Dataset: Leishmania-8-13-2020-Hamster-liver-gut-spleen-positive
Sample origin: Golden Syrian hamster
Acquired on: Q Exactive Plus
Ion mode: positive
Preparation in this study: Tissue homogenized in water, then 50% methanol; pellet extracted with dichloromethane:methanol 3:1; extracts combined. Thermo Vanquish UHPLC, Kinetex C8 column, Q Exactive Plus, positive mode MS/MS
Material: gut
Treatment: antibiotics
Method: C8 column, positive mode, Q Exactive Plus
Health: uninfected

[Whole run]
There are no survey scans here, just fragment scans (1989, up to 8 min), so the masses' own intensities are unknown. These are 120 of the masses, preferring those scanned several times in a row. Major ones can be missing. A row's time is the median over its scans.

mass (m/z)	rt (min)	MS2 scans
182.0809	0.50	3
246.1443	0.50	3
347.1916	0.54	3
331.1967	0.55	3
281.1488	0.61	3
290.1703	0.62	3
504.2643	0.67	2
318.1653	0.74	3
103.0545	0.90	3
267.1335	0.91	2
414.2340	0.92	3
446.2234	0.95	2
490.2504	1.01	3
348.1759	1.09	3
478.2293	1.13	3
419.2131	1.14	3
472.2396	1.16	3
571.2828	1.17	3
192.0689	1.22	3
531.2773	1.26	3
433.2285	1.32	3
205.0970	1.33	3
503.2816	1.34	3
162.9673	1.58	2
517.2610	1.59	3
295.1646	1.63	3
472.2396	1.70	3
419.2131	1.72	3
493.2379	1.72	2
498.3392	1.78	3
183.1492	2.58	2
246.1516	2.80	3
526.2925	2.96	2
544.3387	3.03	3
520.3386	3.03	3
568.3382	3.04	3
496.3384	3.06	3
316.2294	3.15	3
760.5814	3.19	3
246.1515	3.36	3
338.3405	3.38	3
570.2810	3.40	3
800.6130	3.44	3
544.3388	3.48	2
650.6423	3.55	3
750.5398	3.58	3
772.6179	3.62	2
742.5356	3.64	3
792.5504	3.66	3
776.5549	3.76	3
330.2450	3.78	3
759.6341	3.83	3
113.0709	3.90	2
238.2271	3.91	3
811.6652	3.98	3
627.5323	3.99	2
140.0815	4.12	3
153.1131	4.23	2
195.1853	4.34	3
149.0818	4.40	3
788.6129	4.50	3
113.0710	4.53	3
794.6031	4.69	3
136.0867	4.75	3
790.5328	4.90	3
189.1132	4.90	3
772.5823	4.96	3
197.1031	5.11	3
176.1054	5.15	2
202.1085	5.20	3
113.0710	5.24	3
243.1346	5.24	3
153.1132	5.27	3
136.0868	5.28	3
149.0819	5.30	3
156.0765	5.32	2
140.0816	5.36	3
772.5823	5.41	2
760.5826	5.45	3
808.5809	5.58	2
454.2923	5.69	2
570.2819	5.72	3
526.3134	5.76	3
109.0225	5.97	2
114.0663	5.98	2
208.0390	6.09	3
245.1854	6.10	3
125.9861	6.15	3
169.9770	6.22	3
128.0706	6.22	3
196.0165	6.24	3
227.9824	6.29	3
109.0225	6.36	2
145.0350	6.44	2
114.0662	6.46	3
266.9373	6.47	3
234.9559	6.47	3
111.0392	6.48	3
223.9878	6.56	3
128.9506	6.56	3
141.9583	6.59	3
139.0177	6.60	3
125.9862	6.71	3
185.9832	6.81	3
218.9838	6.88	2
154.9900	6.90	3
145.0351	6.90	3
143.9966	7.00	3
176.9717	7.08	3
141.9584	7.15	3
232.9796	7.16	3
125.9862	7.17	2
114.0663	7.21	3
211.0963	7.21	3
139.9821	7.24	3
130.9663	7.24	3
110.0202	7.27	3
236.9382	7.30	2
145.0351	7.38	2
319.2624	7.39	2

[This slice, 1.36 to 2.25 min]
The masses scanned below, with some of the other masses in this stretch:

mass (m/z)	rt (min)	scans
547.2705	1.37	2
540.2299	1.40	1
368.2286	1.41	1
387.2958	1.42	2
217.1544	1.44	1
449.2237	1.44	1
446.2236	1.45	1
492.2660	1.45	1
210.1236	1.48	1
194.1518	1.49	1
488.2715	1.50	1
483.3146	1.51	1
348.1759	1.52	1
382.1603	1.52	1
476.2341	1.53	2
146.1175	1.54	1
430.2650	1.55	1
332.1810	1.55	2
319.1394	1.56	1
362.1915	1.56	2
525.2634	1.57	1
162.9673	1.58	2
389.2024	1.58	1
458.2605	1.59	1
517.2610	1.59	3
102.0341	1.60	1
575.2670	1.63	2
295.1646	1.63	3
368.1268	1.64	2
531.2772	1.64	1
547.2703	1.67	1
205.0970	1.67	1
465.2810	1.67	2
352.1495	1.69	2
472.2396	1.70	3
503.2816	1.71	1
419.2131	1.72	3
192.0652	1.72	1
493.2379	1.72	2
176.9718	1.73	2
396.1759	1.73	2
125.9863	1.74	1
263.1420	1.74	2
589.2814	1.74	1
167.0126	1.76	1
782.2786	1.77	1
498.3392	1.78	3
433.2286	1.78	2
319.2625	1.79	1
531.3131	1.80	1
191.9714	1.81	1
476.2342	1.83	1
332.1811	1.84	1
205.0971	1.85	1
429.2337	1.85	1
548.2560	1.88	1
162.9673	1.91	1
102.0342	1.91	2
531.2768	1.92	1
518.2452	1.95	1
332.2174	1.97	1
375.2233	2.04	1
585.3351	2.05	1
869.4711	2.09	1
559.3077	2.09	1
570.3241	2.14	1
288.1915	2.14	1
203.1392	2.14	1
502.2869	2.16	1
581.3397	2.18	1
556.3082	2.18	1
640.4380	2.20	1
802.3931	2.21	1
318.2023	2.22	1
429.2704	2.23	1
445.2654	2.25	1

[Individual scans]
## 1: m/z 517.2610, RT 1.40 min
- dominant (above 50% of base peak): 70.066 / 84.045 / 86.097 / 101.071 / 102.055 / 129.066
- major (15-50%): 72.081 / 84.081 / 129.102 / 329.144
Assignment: Tentative composition C21H37N6O9+. This ion alone may not settle the call.

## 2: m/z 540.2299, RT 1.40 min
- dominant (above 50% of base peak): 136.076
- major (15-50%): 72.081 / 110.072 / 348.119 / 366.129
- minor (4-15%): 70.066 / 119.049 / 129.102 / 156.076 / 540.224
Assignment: Likely formula C23H33N5O10 ([M+H]+, ion C23H34N5O10+). Likely class: Polypeptides.
Ranked candidates for C23H33N5O10 [M+H]+:
  CC(C)C(NC(=O)C(Cc1ccc(O)cc1)NC(=O)C(CO)NC(=O)C(N)CC(=O)O)C(=O)NCC(=O)O (in silico) (0.16)
  other (0.84)

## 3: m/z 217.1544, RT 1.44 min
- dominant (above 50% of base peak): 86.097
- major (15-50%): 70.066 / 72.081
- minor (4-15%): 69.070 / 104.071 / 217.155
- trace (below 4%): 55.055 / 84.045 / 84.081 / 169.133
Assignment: Fragment formulas: 104.071 C4H10NO2+, 86.097 C5H12N+, 72.081 C4H10N+, 70.066 C4H8N+, 69.070 C5H9+. Likely formula C10H20N2O3 ([M+H]+, ion C10H21N2O3+).

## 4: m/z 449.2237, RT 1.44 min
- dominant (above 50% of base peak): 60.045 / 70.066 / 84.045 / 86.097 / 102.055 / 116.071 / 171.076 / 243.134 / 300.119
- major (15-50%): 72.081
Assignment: Fragments: 243.134 C11H19N2O4+, 86.097 C5H12N+, 84.045 C4H6NO+. Likely formula C18H32N4O9 ([M+H]+, ion C18H33N4O9+).
Ranked candidates for C18H32N4O9 [M+H]+:
  CC(C)CC(NC(=O)C(CCC(=O)O)NC(=O)C(NC(=O)C(N)CO)C(C)O)C(=O)O (in silico) (0.09)
  CCC(C)C(NC(=O)C(CCC(=O)O)NC(=O)C(NC(=O)C(N)CO)C(C)O)C(=O)O (in silico) (0.05)
  other (0.86)

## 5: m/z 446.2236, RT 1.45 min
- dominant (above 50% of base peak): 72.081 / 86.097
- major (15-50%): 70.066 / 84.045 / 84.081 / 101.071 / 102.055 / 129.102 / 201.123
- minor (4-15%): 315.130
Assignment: Assigned ions: 86.097 C5H12N+, 84.045 C4H6NO+, 72.081 C4H10N+, 70.066 C4H8N+. Likely formula C18H31N5O8 ([M+H]+, ion C18H32N5O8+).

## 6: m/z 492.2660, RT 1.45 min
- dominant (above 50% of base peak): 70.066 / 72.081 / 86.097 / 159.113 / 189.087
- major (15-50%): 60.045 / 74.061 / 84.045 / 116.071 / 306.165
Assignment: Assigned ions: 189.087 C7H13N2O4+, 159.113 C7H15N2O2+, 86.097 C5H12N+, 74.061 C3H8NO+, 72.081 C4H10N+, 70.066 C4H8N+. Likely formula C20H37N5O9 ([M+H]+, ion C20H38N5O9+).
Ranked candidates for C20H37N5O9 [M+H]+:
  CC(C)C(NC(=O)C(NC(=O)C(CO)NC(=O)C(NC(=O)C(N)CO)C(C)C)C(C)O)C(=O)O (in silico) (0.19)
  CC(C)C(NC(=O)C(N)CO)C(=O)NC(CO)C(=O)NC(C(=O)NC(C(=O)O)C(C)O)C(C)C (in silico) (0.03)
  other (0.78)

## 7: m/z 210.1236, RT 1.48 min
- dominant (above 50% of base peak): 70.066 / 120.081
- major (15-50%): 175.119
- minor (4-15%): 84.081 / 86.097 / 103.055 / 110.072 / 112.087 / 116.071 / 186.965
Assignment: Fragments with one fitting formula: 120.081 C8H10N+, 116.071 C5H10NO2+, 103.055 C8H7+, 84.081 C5H10N+, 70.066 C4H8N+. Commonly read as 120.081 (phenylalanine immonium), 70.066 (proline immonium), though other structures fit. Candidate ion formulas, none certain: C10H16N3O2+, score 0.20. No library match.

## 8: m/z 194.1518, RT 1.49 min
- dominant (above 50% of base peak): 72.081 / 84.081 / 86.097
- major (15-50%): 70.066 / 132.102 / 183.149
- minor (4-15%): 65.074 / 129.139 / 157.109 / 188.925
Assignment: Fragments with one fitting formula: 129.139 C7H17N2+, 86.097 C5H12N+, 84.081 C5H10N+, 72.081 C4H10N+, 70.066 C4H8N+. Commonly read as 86.097 (leucine or isoleucine immonium), 84.081 (lysine or pipecolate immonium), 70.066 (proline immonium), though other structures fit. No confident formula. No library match.

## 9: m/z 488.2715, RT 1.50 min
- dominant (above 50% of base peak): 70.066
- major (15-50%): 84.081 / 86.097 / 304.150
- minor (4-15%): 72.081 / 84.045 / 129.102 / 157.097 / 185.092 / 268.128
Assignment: Fragments with one fitting formula: 86.097 C5H12N+, 84.081 C5H10N+, 84.045 C4H6NO+, 72.081 C4H10N+, 70.066 C4H8N+. Commonly read as 86.097 (leucine or isoleucine immonium), 84.081 (lysine or pipecolate immonium), 70.066 (proline immonium), though other structures fit. No confident formula. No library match.

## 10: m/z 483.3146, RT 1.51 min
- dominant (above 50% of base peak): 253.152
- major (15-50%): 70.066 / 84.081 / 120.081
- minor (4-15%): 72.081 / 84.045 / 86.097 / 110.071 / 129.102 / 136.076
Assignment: Tentative composition C22H44N4NaO6+. Likely class: Carboxylic acids and derivatives.

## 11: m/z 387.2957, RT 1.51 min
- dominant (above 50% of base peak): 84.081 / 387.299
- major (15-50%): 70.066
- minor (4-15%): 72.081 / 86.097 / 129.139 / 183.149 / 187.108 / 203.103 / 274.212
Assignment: Peaks explained: 84.081 C5H10N+, 70.066 C4H8N+. Likely formula C19H38N4O4 ([M+H]+, ion C19H39N4O4+). Likely class: Carboxylic acids and derivatives.
Ranked candidates for C19H38N4O4 [M+H]+:
  CCC(C)C(NC(=O)C(NC(=O)C(N)CCCCN(C)C)C(C)C)C(=O)O (in silico) (0.05)
  CC(C)CC(NC(=O)C(NC(=O)C(N)CCCCN(C)C)C(C)C)C(=O)O (in silico) (0.05)
  other (0.90)

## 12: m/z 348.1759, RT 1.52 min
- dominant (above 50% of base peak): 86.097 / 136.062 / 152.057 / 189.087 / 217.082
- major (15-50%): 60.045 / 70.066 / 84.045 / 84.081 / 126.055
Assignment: Fragment formulas: 217.082 C8H13N2O5+, 189.087 C7H13N2O4+, 152.057 C4H10NO5+, 86.097 C5H12N+, 84.045 C4H6NO+, 70.066 C4H8N+. Likely formula C14H25N3O7 ([M+H]+, ion C14H26N3O7+).
Ranked candidates for C14H25N3O7 [M+H]+:
  Thr-Asp-Leu, CC(C)CC(NC(=O)C(CC(=O)O)NC(=O)C(N)C(C)O)C(=O)O (0.08)
  Thr-Asp-Ile, CCC(C)C(NC(=O)C(CC(=O)O)NC(=O)C(N)C(C)O)C(=O)O (0.05)
  Ser-Glu-Leu, CC(C)CC(NC(=O)C(CCC(=O)O)NC(=O)C(N)CO)C(=O)O (0.05)
  other (0.82)

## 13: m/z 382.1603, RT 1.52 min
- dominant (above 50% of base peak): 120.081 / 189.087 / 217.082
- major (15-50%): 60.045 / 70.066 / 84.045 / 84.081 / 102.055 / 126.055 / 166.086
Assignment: Assigned ions: 217.082 C8H13N2O5+, 120.081 C8H10N+. Likely formula C17H23N3O7 ([M+H]+, ion C17H24N3O7+).
Ranked candidates for C17H23N3O7 [M+H]+:
  Ser-Glu-Phe, NC(CO)C(=O)NC(CCC(=O)O)C(=O)NC(Cc1ccccc1)C(=O)O (0.48)
  other (0.52)

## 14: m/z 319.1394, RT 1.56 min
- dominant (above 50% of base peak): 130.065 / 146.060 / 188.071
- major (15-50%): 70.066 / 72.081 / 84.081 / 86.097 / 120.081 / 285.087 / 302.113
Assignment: Losses from the precursor: NH3 to 302.113. Assigned ions: 188.071 C11H10NO2+, 146.060 C9H8NO+, 130.065 C9H8N+, 70.066 C4H8N+. Likely Asn-Trp, NC(=O)CC(N)C(=O)NC(Cc1c[nH]c2ccccc12)C(=O)O or a close isomer (C15H18N4O4, [M+H]+).

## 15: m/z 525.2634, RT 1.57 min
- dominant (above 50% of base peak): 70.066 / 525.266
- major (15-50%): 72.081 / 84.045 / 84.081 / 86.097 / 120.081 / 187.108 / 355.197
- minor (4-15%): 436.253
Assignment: Likely formula C21H38N6O8 ([M+Na]+, ion C21H38N6NaO8+). This ion alone may not settle the call.

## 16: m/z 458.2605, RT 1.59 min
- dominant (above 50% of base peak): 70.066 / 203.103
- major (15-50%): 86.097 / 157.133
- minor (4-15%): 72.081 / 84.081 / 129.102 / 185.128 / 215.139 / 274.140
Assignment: Assigned product ions: 203.103 C8H15N2O4+, 86.097 C5H12N+, 70.066 C4H8N+. [M+H]+ of C20H35N5O7; a weak lead is CC(C)CC(NC(=O)C(C)NC(=O)C1CCCN1C(=O)C(N)CO)C(=O)NC(C)C(=O)O or something close to it.

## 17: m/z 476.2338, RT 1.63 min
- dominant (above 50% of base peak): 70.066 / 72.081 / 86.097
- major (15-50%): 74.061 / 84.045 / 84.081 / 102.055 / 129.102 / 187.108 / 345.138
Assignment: Likely formula C19H33N5O9 ([M+H]+, ion C19H34N5O9+). This scan alone may not settle the call.

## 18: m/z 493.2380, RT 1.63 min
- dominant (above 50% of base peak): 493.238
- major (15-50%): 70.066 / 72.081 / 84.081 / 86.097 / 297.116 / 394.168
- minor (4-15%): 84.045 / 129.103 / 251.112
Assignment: Fragments with one fitting formula: 86.097 C5H12N+, 84.081 C5H10N+, 84.045 C4H6NO+, 72.081 C4H10N+, 70.066 C4H8N+. Commonly read as 86.097 (leucine or isoleucine immonium), 84.081 (lysine or pipecolate immonium), 84.045 (glutamate or glutamine fragment), though other structures fit. No confident formula. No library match.

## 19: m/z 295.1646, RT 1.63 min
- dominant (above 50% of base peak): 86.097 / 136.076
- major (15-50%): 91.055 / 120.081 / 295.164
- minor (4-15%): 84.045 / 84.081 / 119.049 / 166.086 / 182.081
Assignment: Assigned product ions: 166.086 C9H12NO2+, 136.076 C8H10NO+, 120.081 C8H10N+, 119.049 C8H7O+, 91.055 C7H7+, 86.097 C5H12N+. Likely Ile-Tyr, CCC(C)C(N)C(=O)NC(Cc1ccc(O)cc1)C(=O)O or a close isomer (C15H22N2O4, [M+H]+). Likely class: Carboxylic acids and derivatives.

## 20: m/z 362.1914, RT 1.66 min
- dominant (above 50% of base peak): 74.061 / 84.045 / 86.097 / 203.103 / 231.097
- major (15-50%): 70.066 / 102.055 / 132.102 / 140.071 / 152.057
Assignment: Likely formula C15H27N3O7 ([M+H]+, ion C15H28N3O7+).
Ranked candidates for C15H27N3O7 [M+H]+:
  Thr-Glu-Leu, CC(C)CC(NC(=O)C(CCC(=O)O)NC(=O)C(N)C(C)O)C(=O)O (0.25)
  Thr-Glu-Ile, CCC(C)C(NC(=O)C(CCC(=O)O)NC(=O)C(N)C(C)O)C(=O)O (0.09)
  other (0.66)

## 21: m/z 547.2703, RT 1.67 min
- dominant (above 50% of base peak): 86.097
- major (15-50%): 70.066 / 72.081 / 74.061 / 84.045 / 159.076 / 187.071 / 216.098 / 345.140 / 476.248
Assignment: Assigned product ions: 159.076 C6H11N2O3+, 86.097 C5H12N+, 84.045 C4H6NO+, 70.066 C4H8N+. Tentative composition C22H39N6O10+.

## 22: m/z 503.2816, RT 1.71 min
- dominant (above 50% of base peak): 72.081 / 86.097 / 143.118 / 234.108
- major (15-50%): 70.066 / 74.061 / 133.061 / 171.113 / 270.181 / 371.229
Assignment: Peaks explained: 234.108 C8H16N3O5+, 143.118 C7H15N2O+, 86.097 C5H12N+, 72.081 C4H10N+. Likely formula C21H38N6O8 ([M+H]+, ion C21H39N6O8+).

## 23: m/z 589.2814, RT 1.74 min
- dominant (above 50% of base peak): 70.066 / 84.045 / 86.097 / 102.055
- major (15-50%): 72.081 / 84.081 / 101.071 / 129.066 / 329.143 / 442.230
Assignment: Tentative composition C24H41N6O11+. This spectrum alone may not be enough to confirm it.

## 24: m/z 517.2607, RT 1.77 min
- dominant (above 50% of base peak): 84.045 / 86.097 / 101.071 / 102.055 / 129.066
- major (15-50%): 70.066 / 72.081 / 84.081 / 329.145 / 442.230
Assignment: Losses from the precursor: C2H5NO2 to 442.230. Tentative composition C21H37N6O9+. This ion alone may not settle the call.

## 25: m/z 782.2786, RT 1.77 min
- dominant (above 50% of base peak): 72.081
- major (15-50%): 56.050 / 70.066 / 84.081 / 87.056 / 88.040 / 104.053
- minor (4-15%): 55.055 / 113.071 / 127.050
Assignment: Fragments with one fitting formula: 88.040 C3H6NO2+, 84.081 C5H10N+, 72.081 C4H10N+, 70.066 C4H8N+, 56.050 C3H6N+. Commonly read as 84.081 (lysine or pipecolate immonium), 70.066 (proline immonium), though other structures fit. No confident formula. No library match.

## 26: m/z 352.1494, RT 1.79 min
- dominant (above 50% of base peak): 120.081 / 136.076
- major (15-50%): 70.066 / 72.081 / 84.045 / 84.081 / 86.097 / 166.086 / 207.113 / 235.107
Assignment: Assigned ions: 166.086 C9H12NO2+, 136.076 C8H10NO+, 120.081 C8H10N+, 86.097 C5H12N+, 72.081 C4H10N+, 70.066 C4H8N+. Likely formula C16H21N3O6 ([M+H]+, ion C16H22N3O6+).

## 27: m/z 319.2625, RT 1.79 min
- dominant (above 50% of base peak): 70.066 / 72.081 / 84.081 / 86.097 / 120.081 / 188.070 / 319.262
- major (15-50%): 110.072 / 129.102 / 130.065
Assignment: Fragments with one fitting formula: 86.097 C5H12N+, 84.081 C5H10N+, 72.081 C4H10N+, 70.066 C4H8N+. Commonly read as 86.097 (leucine or isoleucine immonium), 84.081 (lysine or pipecolate immonium), 70.066 (proline immonium), though other structures fit. No confident formula. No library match.

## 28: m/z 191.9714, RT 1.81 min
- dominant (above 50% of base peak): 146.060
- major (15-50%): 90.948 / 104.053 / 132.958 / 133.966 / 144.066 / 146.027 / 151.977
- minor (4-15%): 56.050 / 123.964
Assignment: Reads as iron adduct ion (FeC4H8O5+).

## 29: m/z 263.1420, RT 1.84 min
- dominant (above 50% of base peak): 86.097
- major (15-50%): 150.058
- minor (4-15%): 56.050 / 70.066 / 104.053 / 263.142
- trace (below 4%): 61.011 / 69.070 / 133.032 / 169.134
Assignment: Assigned product ions: 150.058 C5H12NO2S+, 104.053 C4H10NS+, 86.097 C5H12N+, 70.066 C4H8N+. Likely formula C11H22N2O3S ([M+H]+, ion C11H23N2O3S+).
Ranked candidates for C11H22N2O3S [M+H]+:
  Leu-met, CSCCC(NC(=O)C(N)CC(C)C)C(=O)O (0.17)
  H-Ile-Met-OH, CCC(C)C(N)C(=O)NC(CCSC)C(=O)O (0.07)
  other (0.76)

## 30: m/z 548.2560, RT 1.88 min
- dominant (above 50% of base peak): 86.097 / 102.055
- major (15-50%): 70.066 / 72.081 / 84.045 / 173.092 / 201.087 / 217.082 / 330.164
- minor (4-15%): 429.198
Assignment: Fragments with one fitting formula: 173.092 C7H13N2O3+, 102.055 C4H8NO2+, 86.097 C5H12N+, 84.045 C4H6NO+, 70.066 C4H8N+. Commonly read as 86.097 (leucine or isoleucine immonium), 84.045 (glutamate or glutamine fragment), 70.066 (proline immonium), though other structures fit. Candidate ion formulas, none certain: C22H38N5O11+, score 0.11. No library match.

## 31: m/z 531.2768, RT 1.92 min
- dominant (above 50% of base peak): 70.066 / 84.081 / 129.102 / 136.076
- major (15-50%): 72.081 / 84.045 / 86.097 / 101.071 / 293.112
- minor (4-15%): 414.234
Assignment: Tentative composition C22H39N6O9+. This spectrum alone may not be enough to confirm it.

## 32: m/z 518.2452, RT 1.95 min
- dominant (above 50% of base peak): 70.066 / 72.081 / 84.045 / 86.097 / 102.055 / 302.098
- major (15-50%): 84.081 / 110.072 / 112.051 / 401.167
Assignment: Assigned product ions: 302.098 C11H16N3O7+, 102.055 C4H8NO2+, 86.097 C5H12N+, 84.045 C4H6NO+, 72.081 C4H10N+, 70.066 C4H8N+. Likely formula C21H35N5O10 ([M+H]+, ion C21H36N5O10+).

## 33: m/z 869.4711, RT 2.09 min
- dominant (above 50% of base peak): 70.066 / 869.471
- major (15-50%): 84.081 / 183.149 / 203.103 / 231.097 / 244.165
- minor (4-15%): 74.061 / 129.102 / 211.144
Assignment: Assigned ions: 231.097 C9H15N2O5+, 183.149 C10H19N2O+, 70.066 C4H8N+. [M+H]+ of C38H64N10O13; a weak lead is CC(C)CC(NC(=O)C1CCCN1C(=O)C(C)NC(=O)C(CCC(=O)O)NC(=O)C(N)C(C)O)C(=O)NC(CC(N)=O)C(=O)N1CCCC1C(=O)NC(CCCCN)C(=O)O or something close to it.
Ranked candidates for C38H64N10O13 [M+H]+:
  CC(C)CC(NC(=O)C1CCCN1C(=O)C(C)NC(=O)C(CCC(=O)O)NC(=O)C(N)C(C)O)C(=O)NC(CC(N)=O)C(=O)N1CCCC1C(=O)NC(CCCCN)C(=O)O (0.35)
  CCC(C)C(NC(=O)C1CCCN1C(=O)C(C)NC(=O)C(CCC(=O)O)NC(=O)C(N)C(C)O)C(=O)NC(CC(N)=O)C(=O)N1CCCC1C(=O)NC(CCCCN)C(=O)O (in silico) (0.03)
  other (0.62)

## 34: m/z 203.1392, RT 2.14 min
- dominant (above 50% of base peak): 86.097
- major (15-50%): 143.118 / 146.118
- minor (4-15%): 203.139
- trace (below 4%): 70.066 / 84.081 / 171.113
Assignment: Losses from the precursor: C2H4O2 to 143.118. Assigned ions: 146.118 C7H16NO2+, 143.118 C7H15N2O+, 86.097 C5H12N+. [M+H]+ of C9H18N2O3; a weak lead is methyl (2S)-2-[(2-aminoacetyl)amino]-4-methylpentanoate, COC(=O)C(CC(C)C)NC(=O)CN or something close to it.

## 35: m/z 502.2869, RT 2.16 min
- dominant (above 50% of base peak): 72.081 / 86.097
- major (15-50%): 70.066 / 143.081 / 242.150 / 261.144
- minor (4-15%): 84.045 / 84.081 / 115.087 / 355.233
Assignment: Peaks explained: 86.097 C5H12N+, 72.081 C4H10N+. Tentative composition C22H40N5O8+.

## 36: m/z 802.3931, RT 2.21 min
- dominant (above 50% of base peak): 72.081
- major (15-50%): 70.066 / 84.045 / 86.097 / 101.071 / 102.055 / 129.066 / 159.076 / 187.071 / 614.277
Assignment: Fragments with one fitting formula: 129.066 C5H9N2O2+, 101.071 C4H9N2O+, 86.097 C5H12N+, 72.081 C4H10N+, 70.066 C4H8N+. Commonly read as 86.097 (leucine or isoleucine immonium), 70.066 (proline immonium), though other structures fit. No confident formula. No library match.

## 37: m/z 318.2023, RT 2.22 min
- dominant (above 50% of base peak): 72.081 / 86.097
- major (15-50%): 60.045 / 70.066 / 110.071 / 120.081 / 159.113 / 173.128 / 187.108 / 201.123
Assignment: Fragment formulas: 173.128 C8H17N2O2+, 159.113 C7H15N2O2+, 86.097 C5H12N+, 72.081 C4H10N+. Likely formula C14H27N3O5 ([M+H]+, ion C14H28N3O5+).
Ranked candidates for C14H27N3O5 [M+H]+:
  Ser-Val-Ile, CCC(C)C(NC(=O)C(NC(=O)C(N)CO)C(C)C)C(=O)O (0.20)
  Ser-Val-Leu, CC(C)CC(NC(=O)C(NC(=O)C(N)CO)C(C)C)C(=O)O (0.15)
  Ser-Leu-Val, CC(C)CC(NC(=O)C(N)CO)C(=O)NC(C(=O)O)C(C)C (0.07)
  other (0.58)

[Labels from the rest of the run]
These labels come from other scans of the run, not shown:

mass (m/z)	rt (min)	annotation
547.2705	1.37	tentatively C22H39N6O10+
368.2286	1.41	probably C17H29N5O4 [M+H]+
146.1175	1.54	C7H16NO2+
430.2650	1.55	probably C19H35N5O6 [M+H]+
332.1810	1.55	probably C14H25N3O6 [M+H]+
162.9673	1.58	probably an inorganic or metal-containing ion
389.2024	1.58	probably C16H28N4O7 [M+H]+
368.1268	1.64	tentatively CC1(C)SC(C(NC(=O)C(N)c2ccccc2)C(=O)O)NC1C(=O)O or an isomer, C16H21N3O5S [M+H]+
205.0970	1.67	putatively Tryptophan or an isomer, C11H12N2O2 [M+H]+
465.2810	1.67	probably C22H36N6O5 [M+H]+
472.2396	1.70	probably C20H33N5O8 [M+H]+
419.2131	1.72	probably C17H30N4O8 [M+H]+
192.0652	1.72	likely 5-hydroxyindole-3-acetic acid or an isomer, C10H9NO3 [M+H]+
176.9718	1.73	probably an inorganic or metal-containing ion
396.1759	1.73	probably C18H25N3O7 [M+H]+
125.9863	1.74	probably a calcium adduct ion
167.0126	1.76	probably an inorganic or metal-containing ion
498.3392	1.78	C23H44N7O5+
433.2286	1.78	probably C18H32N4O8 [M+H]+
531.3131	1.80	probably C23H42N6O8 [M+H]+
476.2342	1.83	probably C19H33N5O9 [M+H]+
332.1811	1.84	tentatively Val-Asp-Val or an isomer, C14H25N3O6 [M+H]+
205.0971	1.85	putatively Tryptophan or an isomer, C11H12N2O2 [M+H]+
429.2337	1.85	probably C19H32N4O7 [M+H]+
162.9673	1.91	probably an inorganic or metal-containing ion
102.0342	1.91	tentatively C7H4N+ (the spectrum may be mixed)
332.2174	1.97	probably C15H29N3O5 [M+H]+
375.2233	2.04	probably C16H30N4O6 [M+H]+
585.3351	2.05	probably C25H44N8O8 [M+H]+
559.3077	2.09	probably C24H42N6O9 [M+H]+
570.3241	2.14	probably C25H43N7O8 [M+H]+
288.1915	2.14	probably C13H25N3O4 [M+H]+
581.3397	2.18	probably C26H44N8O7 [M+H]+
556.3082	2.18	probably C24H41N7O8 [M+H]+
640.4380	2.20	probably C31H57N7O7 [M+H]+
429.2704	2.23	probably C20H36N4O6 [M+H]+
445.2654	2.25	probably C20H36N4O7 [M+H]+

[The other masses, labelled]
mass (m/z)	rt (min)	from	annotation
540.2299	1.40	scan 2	probably C23H33N5O10 [M+H]+
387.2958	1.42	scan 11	probably C19H38N4O4 [M+H]+
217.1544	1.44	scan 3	probably C10H20N2O3 [M+H]+
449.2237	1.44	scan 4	probably C18H32N4O9 [M+H]+
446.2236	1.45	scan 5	probably C18H31N5O8 [M+H]+
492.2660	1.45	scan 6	probably C20H37N5O9 [M+H]+
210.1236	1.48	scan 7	no label
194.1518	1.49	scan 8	no label
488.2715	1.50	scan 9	no label
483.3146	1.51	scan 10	tentatively C22H44N4NaO6+
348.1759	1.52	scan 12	probably C14H25N3O7 [M+H]+
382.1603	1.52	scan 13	probably C17H23N3O7 [M+H]+
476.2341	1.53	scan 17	probably C19H33N5O9 [M+H]+
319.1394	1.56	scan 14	likely Asn-Trp or an isomer, C15H18N4O4 [M+H]+
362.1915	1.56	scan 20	probably C15H27N3O7 [M+H]+
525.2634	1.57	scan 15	probably C21H38N6O8 [M+Na]+
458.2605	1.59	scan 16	tentatively CC(C)CC(NC(=O)C(C)NC(=O)C1CCCN1C(=O)C(N)CO)C(=O)NC(C)C(=O)O or an isomer, C20H35N5O7 [M+H]+
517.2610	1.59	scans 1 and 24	tentatively C21H37N6O9+
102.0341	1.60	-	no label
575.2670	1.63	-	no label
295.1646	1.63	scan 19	likely Ile-Tyr or an isomer, C15H22N2O4 [M+H]+
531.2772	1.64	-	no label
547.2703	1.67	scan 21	tentatively C22H39N6O10+
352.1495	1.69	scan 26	probably C16H21N3O6 [M+H]+
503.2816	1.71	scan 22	probably C21H38N6O8 [M+H]+
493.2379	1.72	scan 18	no label
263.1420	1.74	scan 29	probably C11H22N2O3S [M+H]+
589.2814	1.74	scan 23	tentatively C24H41N6O11+
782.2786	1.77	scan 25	no label
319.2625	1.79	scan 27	no label
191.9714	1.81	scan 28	probably an iron adduct ion
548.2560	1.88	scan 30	no label
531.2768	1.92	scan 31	tentatively C22H39N6O9+
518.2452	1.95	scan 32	probably C21H35N5O10 [M+H]+
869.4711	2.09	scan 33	tentatively CC(C)CC(NC(=O)C1CCCN1C(=O)C(C)NC(=O)C(CCC(=O)O)NC(=O)C(N)C(C)O)C(=O)NC(CC(N)=O)C(=O)N1CCCC1C(=O)NC(CCCCN)C(=O)O or an isomer, C38H64N10O13 [M+H]+
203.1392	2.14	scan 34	tentatively methyl (2S)-2-[(2-aminoacetyl)amino]-4-methylpentanoate or an isomer, C9H18N2O3 [M+H]+
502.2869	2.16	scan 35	tentatively C22H40N5O8+
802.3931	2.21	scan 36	no label
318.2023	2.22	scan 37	probably C14H27N3O5 [M+H]+